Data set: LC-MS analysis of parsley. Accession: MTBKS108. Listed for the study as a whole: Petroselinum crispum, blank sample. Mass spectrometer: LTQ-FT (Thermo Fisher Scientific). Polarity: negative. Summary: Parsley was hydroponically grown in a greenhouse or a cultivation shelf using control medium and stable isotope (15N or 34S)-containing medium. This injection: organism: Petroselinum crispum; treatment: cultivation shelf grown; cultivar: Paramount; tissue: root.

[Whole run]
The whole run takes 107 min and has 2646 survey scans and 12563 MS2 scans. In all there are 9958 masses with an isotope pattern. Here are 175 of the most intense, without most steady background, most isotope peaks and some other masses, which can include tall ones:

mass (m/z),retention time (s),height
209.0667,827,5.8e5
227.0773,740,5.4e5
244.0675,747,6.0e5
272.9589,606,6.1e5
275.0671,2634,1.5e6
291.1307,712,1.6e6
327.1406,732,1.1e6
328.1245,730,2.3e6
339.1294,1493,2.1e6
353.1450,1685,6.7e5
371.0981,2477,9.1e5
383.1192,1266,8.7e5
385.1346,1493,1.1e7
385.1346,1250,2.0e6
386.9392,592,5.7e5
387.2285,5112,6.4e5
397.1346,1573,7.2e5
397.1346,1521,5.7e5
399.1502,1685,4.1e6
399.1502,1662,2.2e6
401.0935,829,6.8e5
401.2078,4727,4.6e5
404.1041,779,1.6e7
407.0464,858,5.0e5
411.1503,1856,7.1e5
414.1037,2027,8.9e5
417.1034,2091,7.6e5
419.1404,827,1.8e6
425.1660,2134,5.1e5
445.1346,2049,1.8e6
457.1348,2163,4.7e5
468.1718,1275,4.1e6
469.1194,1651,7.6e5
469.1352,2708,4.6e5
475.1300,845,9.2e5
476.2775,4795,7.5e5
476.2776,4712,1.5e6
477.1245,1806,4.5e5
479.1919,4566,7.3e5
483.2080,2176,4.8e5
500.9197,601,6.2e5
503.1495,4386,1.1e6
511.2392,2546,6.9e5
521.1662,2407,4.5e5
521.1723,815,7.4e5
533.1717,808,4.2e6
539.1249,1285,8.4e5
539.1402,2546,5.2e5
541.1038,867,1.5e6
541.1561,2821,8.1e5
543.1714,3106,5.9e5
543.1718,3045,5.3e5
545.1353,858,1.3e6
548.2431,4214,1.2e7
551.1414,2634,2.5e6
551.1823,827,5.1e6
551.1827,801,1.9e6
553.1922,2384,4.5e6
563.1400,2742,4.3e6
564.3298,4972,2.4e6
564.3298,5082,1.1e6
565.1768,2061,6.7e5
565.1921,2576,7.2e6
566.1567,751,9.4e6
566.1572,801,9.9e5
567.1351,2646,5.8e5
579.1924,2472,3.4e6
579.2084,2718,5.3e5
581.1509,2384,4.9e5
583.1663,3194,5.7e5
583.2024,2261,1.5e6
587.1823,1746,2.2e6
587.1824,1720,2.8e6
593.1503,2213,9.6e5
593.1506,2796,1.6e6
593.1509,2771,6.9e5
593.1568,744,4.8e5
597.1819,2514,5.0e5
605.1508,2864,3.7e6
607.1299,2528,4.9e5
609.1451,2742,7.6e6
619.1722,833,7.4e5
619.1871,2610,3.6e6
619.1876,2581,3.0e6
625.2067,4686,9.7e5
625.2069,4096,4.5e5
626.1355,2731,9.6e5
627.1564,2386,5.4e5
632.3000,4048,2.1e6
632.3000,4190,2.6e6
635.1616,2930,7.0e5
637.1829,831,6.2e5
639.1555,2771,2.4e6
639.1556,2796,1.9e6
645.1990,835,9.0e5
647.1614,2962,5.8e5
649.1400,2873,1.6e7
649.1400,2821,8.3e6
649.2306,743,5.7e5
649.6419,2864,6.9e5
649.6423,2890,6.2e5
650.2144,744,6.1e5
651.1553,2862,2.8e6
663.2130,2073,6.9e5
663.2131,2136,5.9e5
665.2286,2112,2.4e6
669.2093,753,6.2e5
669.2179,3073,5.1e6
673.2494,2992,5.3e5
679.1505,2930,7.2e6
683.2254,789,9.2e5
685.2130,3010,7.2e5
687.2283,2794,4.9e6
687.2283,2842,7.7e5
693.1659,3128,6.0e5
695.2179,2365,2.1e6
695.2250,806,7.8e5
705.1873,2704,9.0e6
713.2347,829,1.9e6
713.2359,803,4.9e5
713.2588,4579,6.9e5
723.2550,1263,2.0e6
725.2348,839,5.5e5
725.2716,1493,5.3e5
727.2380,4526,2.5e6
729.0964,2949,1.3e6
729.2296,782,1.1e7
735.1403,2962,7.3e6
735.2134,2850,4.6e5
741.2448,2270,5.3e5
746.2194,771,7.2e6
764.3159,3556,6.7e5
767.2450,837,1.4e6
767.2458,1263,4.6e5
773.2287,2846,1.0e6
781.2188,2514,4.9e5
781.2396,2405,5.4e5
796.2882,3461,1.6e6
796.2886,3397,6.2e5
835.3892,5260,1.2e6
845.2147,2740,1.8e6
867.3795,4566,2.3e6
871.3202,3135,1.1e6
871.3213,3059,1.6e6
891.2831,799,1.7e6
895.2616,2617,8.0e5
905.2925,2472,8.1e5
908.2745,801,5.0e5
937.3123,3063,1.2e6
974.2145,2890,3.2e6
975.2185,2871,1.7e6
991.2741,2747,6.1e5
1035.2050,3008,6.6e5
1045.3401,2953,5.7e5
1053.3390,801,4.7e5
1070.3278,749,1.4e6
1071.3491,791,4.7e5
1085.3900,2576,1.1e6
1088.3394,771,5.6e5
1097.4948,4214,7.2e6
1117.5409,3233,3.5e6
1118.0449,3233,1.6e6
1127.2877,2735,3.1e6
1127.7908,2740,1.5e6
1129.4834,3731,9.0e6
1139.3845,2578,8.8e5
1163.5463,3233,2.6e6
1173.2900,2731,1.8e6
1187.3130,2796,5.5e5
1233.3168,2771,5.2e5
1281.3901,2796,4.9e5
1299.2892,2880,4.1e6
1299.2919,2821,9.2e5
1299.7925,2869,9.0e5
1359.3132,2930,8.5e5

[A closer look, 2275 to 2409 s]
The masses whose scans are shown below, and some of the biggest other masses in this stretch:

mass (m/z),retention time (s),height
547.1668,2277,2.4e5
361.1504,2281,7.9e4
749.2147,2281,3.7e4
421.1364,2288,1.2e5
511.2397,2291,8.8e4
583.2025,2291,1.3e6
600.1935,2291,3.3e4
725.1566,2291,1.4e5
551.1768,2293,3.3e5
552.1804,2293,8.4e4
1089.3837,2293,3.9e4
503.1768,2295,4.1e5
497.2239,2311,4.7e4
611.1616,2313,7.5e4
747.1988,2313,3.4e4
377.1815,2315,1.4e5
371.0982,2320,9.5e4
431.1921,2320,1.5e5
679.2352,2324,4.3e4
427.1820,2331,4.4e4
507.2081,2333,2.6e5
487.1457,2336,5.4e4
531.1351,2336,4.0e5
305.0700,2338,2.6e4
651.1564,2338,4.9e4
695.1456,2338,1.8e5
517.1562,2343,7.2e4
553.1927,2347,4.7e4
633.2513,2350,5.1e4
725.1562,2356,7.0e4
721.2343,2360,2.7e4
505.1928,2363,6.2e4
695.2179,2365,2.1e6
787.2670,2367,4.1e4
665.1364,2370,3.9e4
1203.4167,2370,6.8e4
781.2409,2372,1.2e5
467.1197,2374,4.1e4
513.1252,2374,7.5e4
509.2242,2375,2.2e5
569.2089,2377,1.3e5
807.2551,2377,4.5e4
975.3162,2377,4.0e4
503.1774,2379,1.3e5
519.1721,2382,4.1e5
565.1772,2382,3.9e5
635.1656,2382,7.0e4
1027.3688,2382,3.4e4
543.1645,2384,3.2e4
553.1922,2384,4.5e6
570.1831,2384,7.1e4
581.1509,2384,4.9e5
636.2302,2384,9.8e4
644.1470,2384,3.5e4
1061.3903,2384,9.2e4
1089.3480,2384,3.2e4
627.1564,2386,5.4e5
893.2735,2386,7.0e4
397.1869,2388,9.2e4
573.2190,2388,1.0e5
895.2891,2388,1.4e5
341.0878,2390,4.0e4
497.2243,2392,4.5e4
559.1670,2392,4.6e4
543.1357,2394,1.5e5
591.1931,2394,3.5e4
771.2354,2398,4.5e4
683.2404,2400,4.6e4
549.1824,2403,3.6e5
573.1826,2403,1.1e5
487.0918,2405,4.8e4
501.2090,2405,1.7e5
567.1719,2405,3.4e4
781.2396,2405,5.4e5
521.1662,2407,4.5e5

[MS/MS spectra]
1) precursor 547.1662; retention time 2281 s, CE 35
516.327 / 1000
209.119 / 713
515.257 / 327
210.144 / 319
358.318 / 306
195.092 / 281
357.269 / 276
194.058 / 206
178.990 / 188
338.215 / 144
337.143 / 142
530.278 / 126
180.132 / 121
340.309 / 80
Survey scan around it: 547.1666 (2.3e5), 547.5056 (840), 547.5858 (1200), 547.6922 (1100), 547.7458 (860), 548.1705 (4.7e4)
Composition C23H31O15-; not identified further. A better scan would help confirm this. Some main peaks are unassigned, so the spectrum may be mixed.

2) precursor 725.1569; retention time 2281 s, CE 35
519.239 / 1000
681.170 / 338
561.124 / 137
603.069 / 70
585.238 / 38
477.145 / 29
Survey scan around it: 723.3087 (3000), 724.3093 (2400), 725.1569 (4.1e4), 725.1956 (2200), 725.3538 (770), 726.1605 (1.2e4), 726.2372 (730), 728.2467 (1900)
Tentative composition C31H33O20-. A better scan would help confirm this. Some main peaks are unassigned, so the spectrum may be mixed.

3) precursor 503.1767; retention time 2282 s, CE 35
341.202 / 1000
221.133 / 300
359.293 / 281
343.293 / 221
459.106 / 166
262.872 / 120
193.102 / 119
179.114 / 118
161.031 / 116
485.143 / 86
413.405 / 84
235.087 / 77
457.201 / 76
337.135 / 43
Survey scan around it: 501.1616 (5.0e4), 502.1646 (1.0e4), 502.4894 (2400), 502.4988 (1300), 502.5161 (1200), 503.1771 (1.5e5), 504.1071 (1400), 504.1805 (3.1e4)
Tentative composition C22H31O13-. A better scan would help confirm this. Some main peaks are unassigned, so the spectrum may be mixed.

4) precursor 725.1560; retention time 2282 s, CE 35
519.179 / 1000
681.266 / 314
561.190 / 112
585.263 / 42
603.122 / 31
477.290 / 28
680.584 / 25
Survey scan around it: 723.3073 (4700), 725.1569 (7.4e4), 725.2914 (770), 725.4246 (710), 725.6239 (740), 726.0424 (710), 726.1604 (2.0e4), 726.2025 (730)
Composition C31H33O20-; not identified further. A better scan would help confirm this. Some main peaks are unassigned, so the spectrum may be mixed.

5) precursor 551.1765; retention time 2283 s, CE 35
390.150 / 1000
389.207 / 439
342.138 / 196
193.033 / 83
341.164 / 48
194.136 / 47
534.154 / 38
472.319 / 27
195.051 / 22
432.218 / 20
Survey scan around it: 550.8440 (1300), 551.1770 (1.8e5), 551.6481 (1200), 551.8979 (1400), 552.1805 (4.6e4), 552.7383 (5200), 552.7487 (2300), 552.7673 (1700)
Composition C26H31O13-; not identified further. A better scan would help confirm this.

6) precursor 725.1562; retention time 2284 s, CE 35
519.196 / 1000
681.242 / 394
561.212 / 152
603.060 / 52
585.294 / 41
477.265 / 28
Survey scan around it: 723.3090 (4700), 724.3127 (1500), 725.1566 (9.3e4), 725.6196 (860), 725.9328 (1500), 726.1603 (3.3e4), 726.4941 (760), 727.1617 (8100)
Composition C31H33O20-; not identified further. A better scan would help confirm this. Some main peaks are unassigned, so the spectrum may be mixed.

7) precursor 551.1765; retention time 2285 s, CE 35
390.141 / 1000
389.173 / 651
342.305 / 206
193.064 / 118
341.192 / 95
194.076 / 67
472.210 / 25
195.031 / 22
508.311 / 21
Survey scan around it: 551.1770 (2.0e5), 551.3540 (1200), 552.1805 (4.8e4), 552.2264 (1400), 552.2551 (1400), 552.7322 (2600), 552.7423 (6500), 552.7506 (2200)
Composition C26H31O13-; not identified further. A better scan would help confirm this.

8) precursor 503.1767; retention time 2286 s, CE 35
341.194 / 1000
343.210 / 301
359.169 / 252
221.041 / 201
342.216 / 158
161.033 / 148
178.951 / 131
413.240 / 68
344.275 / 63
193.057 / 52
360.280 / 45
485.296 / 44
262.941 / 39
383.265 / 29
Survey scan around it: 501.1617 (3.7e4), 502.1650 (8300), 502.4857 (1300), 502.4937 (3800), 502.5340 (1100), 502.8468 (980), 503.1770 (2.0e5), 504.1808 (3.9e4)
Tentative composition C22H31O13-. A better scan would help confirm this.

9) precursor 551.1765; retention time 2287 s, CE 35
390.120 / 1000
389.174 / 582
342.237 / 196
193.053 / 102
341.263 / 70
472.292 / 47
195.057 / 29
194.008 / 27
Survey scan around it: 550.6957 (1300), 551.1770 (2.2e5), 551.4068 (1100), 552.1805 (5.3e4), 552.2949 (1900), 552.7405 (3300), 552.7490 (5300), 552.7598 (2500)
Composition C26H31O13-; not identified further. A better scan would help confirm this.

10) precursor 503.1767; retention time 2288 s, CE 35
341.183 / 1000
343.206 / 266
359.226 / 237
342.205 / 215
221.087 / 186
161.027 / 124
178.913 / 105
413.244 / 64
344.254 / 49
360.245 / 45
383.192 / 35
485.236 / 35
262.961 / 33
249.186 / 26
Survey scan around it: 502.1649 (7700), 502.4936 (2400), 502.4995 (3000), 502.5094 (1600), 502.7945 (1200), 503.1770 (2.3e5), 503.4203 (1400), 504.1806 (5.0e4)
Tentative composition C22H31O13-. A better scan would help confirm this.

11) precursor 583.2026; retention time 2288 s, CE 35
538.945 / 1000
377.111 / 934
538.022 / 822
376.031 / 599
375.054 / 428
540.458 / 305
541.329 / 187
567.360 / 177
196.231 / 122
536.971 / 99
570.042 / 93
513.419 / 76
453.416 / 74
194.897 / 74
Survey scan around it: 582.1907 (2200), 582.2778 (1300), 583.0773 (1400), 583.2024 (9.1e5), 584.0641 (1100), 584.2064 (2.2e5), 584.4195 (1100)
Tentative composition C27H35O14-. Some main peaks are unassigned, so the spectrum may be mixed.

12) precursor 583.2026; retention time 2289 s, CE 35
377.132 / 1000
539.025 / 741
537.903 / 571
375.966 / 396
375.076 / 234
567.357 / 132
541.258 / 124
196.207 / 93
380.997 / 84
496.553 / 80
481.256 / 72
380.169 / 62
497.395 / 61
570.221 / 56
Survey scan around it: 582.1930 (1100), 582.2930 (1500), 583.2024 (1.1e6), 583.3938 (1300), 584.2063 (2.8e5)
Tentative composition C27H35O14-. Some main peaks are unassigned, so the spectrum may be mixed.

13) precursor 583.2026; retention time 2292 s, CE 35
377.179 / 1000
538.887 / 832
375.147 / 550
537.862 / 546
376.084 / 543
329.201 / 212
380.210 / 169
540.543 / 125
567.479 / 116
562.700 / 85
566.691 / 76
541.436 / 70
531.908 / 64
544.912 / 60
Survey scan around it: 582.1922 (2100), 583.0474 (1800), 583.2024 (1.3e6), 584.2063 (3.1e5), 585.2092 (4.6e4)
Tentative composition C27H35O14-. A better scan would help confirm this.

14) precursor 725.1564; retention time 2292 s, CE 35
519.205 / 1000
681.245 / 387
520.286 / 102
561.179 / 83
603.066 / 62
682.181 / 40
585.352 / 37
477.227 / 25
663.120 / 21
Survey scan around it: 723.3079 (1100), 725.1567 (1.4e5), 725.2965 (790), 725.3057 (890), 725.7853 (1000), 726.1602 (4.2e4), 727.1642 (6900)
Tentative composition C31H33O20-. A better scan would help confirm this.

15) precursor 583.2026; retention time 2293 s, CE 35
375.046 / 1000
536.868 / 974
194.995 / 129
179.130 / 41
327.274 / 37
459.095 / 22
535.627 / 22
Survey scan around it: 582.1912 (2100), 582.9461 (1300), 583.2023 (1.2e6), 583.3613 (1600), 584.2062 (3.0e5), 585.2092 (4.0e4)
Tentative composition C27H35O14-. A better scan would help confirm this. Some main peaks are unassigned, so the spectrum may be mixed.

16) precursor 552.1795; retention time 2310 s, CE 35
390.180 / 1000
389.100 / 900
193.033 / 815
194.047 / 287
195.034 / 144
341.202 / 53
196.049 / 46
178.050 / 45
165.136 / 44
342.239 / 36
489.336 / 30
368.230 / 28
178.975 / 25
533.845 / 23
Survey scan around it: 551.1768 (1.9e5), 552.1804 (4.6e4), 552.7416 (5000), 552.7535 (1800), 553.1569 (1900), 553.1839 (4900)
Tentative composition C26H31O13-. What was isolated is the M+1 isotope of that ion.

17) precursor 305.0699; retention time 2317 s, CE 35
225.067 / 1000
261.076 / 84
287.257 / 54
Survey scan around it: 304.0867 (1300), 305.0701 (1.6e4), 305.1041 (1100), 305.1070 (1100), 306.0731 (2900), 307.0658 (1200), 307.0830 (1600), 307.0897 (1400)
Candidate ion formulas, none certain: C15H14ClN2O3- 0.12. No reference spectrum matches.

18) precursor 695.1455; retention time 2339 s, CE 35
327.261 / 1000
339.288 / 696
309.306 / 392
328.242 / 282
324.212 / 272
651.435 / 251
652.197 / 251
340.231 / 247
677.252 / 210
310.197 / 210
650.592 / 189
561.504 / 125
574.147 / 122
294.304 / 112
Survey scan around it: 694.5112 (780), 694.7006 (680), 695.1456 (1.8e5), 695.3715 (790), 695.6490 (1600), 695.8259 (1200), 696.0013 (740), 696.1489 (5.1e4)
Tentative composition C30H31O19-. A better scan would help confirm this. Some main peaks are unassigned, so the spectrum may be mixed.

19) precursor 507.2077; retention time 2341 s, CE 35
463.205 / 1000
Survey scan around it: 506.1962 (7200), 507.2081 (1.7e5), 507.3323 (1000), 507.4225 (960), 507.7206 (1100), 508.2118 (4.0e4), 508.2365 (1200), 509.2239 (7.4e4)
Tentative composition C22H35O13-. A better scan would help confirm this. Some main peaks are unassigned, so the spectrum may be mixed.

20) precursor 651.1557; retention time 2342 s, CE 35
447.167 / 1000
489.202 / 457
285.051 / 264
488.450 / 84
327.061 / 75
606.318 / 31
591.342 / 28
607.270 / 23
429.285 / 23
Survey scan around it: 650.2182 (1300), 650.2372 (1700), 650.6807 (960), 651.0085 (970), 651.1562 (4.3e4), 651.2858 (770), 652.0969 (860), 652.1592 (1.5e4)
Likely formula C29H32O17 ([M-H]-, ion C29H31O17-). A better scan would help confirm this. Estimated probability 0.76.
Assigned peaks:
447.167 C23H27O9-

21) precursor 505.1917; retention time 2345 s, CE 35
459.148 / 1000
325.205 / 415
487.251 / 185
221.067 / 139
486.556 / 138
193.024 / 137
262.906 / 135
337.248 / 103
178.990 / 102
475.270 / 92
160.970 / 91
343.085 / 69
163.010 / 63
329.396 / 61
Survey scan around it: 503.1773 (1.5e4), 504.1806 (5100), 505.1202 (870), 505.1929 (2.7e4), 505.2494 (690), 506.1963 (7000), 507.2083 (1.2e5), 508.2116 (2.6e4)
Tentative composition C22H33O13-. A better scan would help confirm this.

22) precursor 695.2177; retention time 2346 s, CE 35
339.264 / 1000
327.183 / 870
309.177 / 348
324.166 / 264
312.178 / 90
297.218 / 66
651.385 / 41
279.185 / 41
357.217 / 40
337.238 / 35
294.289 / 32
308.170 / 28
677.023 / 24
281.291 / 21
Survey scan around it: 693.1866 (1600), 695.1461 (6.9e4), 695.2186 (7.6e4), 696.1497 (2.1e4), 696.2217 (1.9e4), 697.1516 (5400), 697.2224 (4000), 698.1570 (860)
Composition C32H39O17-; not identified further. A better scan would help confirm this. Some main peaks are unassigned, so the spectrum may be mixed.

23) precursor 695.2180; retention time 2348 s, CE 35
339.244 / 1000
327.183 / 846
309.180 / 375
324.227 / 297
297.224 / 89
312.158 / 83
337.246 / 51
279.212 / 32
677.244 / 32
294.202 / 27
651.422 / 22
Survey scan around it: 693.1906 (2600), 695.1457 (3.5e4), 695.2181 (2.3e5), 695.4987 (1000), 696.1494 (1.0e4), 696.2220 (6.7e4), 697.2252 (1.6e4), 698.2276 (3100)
Composition C32H39O17-; not identified further. A better scan would help confirm this. Some main peaks are unassigned, so the spectrum may be mixed.

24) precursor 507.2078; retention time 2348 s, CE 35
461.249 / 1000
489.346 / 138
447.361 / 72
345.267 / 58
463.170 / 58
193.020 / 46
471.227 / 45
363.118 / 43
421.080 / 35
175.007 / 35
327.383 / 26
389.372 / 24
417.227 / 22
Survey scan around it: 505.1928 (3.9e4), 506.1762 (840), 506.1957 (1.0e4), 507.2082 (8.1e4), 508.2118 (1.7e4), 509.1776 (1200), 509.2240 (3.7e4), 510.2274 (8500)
Tentative composition C22H35O13-. A better scan would help confirm this. Some main peaks are unassigned, so the spectrum may be mixed.

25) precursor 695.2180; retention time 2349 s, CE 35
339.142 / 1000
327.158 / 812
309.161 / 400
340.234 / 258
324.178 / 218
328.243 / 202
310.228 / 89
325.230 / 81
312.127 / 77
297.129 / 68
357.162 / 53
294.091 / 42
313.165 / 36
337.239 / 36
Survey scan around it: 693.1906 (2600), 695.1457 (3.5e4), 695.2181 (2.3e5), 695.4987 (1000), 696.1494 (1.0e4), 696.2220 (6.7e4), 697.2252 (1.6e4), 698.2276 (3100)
Composition C32H39O17-; not identified further. A better scan would help confirm this.

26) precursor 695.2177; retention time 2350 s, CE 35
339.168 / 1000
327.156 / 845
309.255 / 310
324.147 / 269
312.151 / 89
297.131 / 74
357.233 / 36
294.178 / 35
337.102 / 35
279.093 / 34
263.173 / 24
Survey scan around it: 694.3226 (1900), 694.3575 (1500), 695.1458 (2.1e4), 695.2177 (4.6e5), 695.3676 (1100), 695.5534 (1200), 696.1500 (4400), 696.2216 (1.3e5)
Composition C32H39O17-; not identified further. A better scan would help confirm this. Some main peaks are unassigned, so the spectrum may be mixed.

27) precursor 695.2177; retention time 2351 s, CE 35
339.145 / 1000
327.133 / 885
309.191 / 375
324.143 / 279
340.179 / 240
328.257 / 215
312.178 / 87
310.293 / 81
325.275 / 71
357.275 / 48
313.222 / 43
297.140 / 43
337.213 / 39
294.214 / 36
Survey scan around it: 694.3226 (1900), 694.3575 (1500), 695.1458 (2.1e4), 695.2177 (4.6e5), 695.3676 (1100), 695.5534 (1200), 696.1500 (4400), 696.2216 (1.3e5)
Likely formula C32H40O17 ([M-H]-, ion C32H39O17-). A better scan would help confirm this. Estimated probability 0.89.
Assigned peaks:
339.145 C17H23O7-
309.191 C14H29O7-

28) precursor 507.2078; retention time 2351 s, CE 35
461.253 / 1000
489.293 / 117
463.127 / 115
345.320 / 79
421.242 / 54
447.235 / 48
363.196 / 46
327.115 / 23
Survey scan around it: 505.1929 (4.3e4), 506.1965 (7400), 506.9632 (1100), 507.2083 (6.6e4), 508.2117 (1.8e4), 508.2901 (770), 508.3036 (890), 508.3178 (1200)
Tentative composition C22H35O13-. A better scan would help confirm this. Some main peaks are unassigned, so the spectrum may be mixed.

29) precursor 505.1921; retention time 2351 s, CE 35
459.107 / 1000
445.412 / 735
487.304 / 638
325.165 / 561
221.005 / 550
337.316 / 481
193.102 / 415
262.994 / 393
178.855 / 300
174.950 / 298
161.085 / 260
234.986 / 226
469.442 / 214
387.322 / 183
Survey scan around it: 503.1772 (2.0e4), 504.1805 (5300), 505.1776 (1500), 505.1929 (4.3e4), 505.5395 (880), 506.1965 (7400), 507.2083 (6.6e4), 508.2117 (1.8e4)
Tentative composition C22H33O13-. A better scan would help confirm this. Some main peaks are unassigned, so the spectrum may be mixed.

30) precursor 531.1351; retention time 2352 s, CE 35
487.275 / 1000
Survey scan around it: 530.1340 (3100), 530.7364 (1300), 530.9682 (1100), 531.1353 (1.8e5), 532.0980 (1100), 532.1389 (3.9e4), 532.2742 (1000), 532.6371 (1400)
Tentative composition C22H27O15-. A better scan would help confirm this. Some main peaks are unassigned, so the spectrum may be mixed.

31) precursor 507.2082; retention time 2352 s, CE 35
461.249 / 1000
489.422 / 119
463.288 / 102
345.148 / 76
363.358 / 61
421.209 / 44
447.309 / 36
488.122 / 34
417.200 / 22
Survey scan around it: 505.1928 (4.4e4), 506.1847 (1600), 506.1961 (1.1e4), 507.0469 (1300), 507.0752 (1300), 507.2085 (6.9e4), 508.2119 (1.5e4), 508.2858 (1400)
Tentative composition C22H35O13-. A better scan would help confirm this. Some main peaks are unassigned, so the spectrum may be mixed.

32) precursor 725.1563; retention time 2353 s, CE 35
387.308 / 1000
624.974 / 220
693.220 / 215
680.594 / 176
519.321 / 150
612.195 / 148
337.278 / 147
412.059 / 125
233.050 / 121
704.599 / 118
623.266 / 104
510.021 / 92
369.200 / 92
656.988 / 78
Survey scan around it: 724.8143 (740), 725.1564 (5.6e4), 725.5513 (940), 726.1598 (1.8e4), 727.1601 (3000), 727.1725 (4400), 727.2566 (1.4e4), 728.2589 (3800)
Tentative composition C31H33O20-. A better scan would help confirm this. Some main peaks are unassigned, so the spectrum may be mixed.

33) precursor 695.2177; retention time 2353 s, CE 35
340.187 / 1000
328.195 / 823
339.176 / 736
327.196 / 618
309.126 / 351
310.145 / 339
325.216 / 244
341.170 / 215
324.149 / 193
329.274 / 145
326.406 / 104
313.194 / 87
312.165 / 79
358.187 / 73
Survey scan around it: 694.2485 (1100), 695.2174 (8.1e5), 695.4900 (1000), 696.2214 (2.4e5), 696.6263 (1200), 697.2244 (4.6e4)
Composition C32H39O17-; not identified further. A better scan would help confirm this.

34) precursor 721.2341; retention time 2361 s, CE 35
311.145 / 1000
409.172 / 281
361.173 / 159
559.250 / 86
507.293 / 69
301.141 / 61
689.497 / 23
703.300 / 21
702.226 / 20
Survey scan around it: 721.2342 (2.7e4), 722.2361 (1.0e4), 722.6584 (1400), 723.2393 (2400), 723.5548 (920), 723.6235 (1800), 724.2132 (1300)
[M+HCOO]- of C33H40O15; a weak lead is Icariin, COc1ccc(-c2oc3c(CC=C(C)C)c(OC4OC(CO)C(O)C(O)C4O)cc(O)c3c(=O)c2OC2OC(C)C(O)C(O)C2O)cc1 or something close to it. Estimated probability 0.56.
Assigned peaks:
409.172 C17H29O11-
361.173 C13H29O11-
311.145 C23H19O-

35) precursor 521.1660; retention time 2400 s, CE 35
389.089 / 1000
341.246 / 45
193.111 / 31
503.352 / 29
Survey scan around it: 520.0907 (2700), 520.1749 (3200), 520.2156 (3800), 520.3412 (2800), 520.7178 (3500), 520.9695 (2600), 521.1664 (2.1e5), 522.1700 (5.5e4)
Composition C25H29O12-; not identified further. Estimated probability 0.95.
Assigned peaks:
389.089 C19H17O9- (loss of C6H12O3)

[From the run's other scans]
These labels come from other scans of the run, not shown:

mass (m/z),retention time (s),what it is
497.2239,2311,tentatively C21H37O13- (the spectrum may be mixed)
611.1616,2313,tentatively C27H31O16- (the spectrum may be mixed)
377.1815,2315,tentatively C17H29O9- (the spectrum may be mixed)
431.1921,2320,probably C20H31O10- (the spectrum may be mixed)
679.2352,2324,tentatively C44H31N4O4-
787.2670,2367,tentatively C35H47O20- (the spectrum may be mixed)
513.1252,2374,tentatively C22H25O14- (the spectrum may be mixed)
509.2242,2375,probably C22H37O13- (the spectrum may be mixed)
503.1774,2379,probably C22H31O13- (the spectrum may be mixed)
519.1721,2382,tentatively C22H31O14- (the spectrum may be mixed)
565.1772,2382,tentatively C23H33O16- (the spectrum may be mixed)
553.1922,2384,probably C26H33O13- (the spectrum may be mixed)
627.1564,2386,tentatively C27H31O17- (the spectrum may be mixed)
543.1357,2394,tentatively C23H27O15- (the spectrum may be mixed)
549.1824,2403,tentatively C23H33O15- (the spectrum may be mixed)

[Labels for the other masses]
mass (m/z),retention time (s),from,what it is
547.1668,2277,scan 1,probably C23H31O15- (the spectrum may be mixed)
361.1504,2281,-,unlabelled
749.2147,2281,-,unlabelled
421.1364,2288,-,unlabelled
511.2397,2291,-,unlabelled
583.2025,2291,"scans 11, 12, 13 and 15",tentatively C27H35O14- (the spectrum may be mixed)
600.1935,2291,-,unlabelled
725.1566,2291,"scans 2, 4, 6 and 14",tentatively C31H33O20- (the spectrum may be mixed)
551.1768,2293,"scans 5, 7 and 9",probably C26H31O13-
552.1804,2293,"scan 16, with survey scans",probably an isotope peak of 551.1768
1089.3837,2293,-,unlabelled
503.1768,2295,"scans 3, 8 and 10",tentatively C22H31O13- (the spectrum may be mixed)
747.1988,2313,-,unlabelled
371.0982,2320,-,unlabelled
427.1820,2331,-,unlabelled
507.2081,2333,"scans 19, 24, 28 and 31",tentatively C22H35O13- (the spectrum may be mixed)
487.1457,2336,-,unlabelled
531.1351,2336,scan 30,tentatively C22H27O15- (the spectrum may be mixed)
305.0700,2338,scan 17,unlabelled
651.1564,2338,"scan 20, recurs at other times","probably C29H32O17 [M-H]- (perhaps background, or a peak's tail)"
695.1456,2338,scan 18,tentatively C30H31O19- (the spectrum may be mixed)
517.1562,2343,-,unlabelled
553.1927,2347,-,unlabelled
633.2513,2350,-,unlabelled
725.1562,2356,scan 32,tentatively C31H33O20- (the spectrum may be mixed)
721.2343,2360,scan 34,"tentatively Icariin or an isomer, C33H40O15 [M+HCOO]-"
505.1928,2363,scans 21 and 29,tentatively C22H33O13-
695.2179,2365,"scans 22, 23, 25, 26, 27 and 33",probably C32H40O17 [M-H]-
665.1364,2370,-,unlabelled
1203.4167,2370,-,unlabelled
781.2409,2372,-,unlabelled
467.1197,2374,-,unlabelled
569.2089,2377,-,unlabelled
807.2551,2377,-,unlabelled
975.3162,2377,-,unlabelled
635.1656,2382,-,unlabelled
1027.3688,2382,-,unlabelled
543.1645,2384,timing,probably [M+Cl]- of the molecule that gives 553.1922 (C25H32O11)
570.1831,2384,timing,probably [M+NO3]- of the molecule that gives 553.1922 (C25H32O11)
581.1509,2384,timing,probably [M-H]- of the molecule that gives 627.1564 (tentatively C26H30O15)
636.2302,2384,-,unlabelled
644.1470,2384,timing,probably [M+NO3]- of the molecule that gives 627.1564 (tentatively C26H30O15)
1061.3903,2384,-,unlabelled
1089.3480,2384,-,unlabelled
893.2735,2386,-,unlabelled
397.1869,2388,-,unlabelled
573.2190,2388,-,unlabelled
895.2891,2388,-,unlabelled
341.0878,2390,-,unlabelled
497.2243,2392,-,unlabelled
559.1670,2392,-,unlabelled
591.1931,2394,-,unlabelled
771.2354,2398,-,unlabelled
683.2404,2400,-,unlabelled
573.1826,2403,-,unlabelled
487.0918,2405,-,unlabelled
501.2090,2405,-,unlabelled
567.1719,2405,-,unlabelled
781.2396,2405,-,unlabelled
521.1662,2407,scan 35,C25H29O12-

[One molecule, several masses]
- At 2384 s, 3 masses probably come from one molecule, C25H32O11: 553.1922 [M+HCOO]-, 543.1645 [M+Cl]- and 570.1831 [M+NO3]-.
- At 2386 s, 3 masses probably come from one molecule, C26H30O15: 627.1564 [M+HCOO]-, 581.1509 [M-H]- and 644.1470 [M+NO3]-.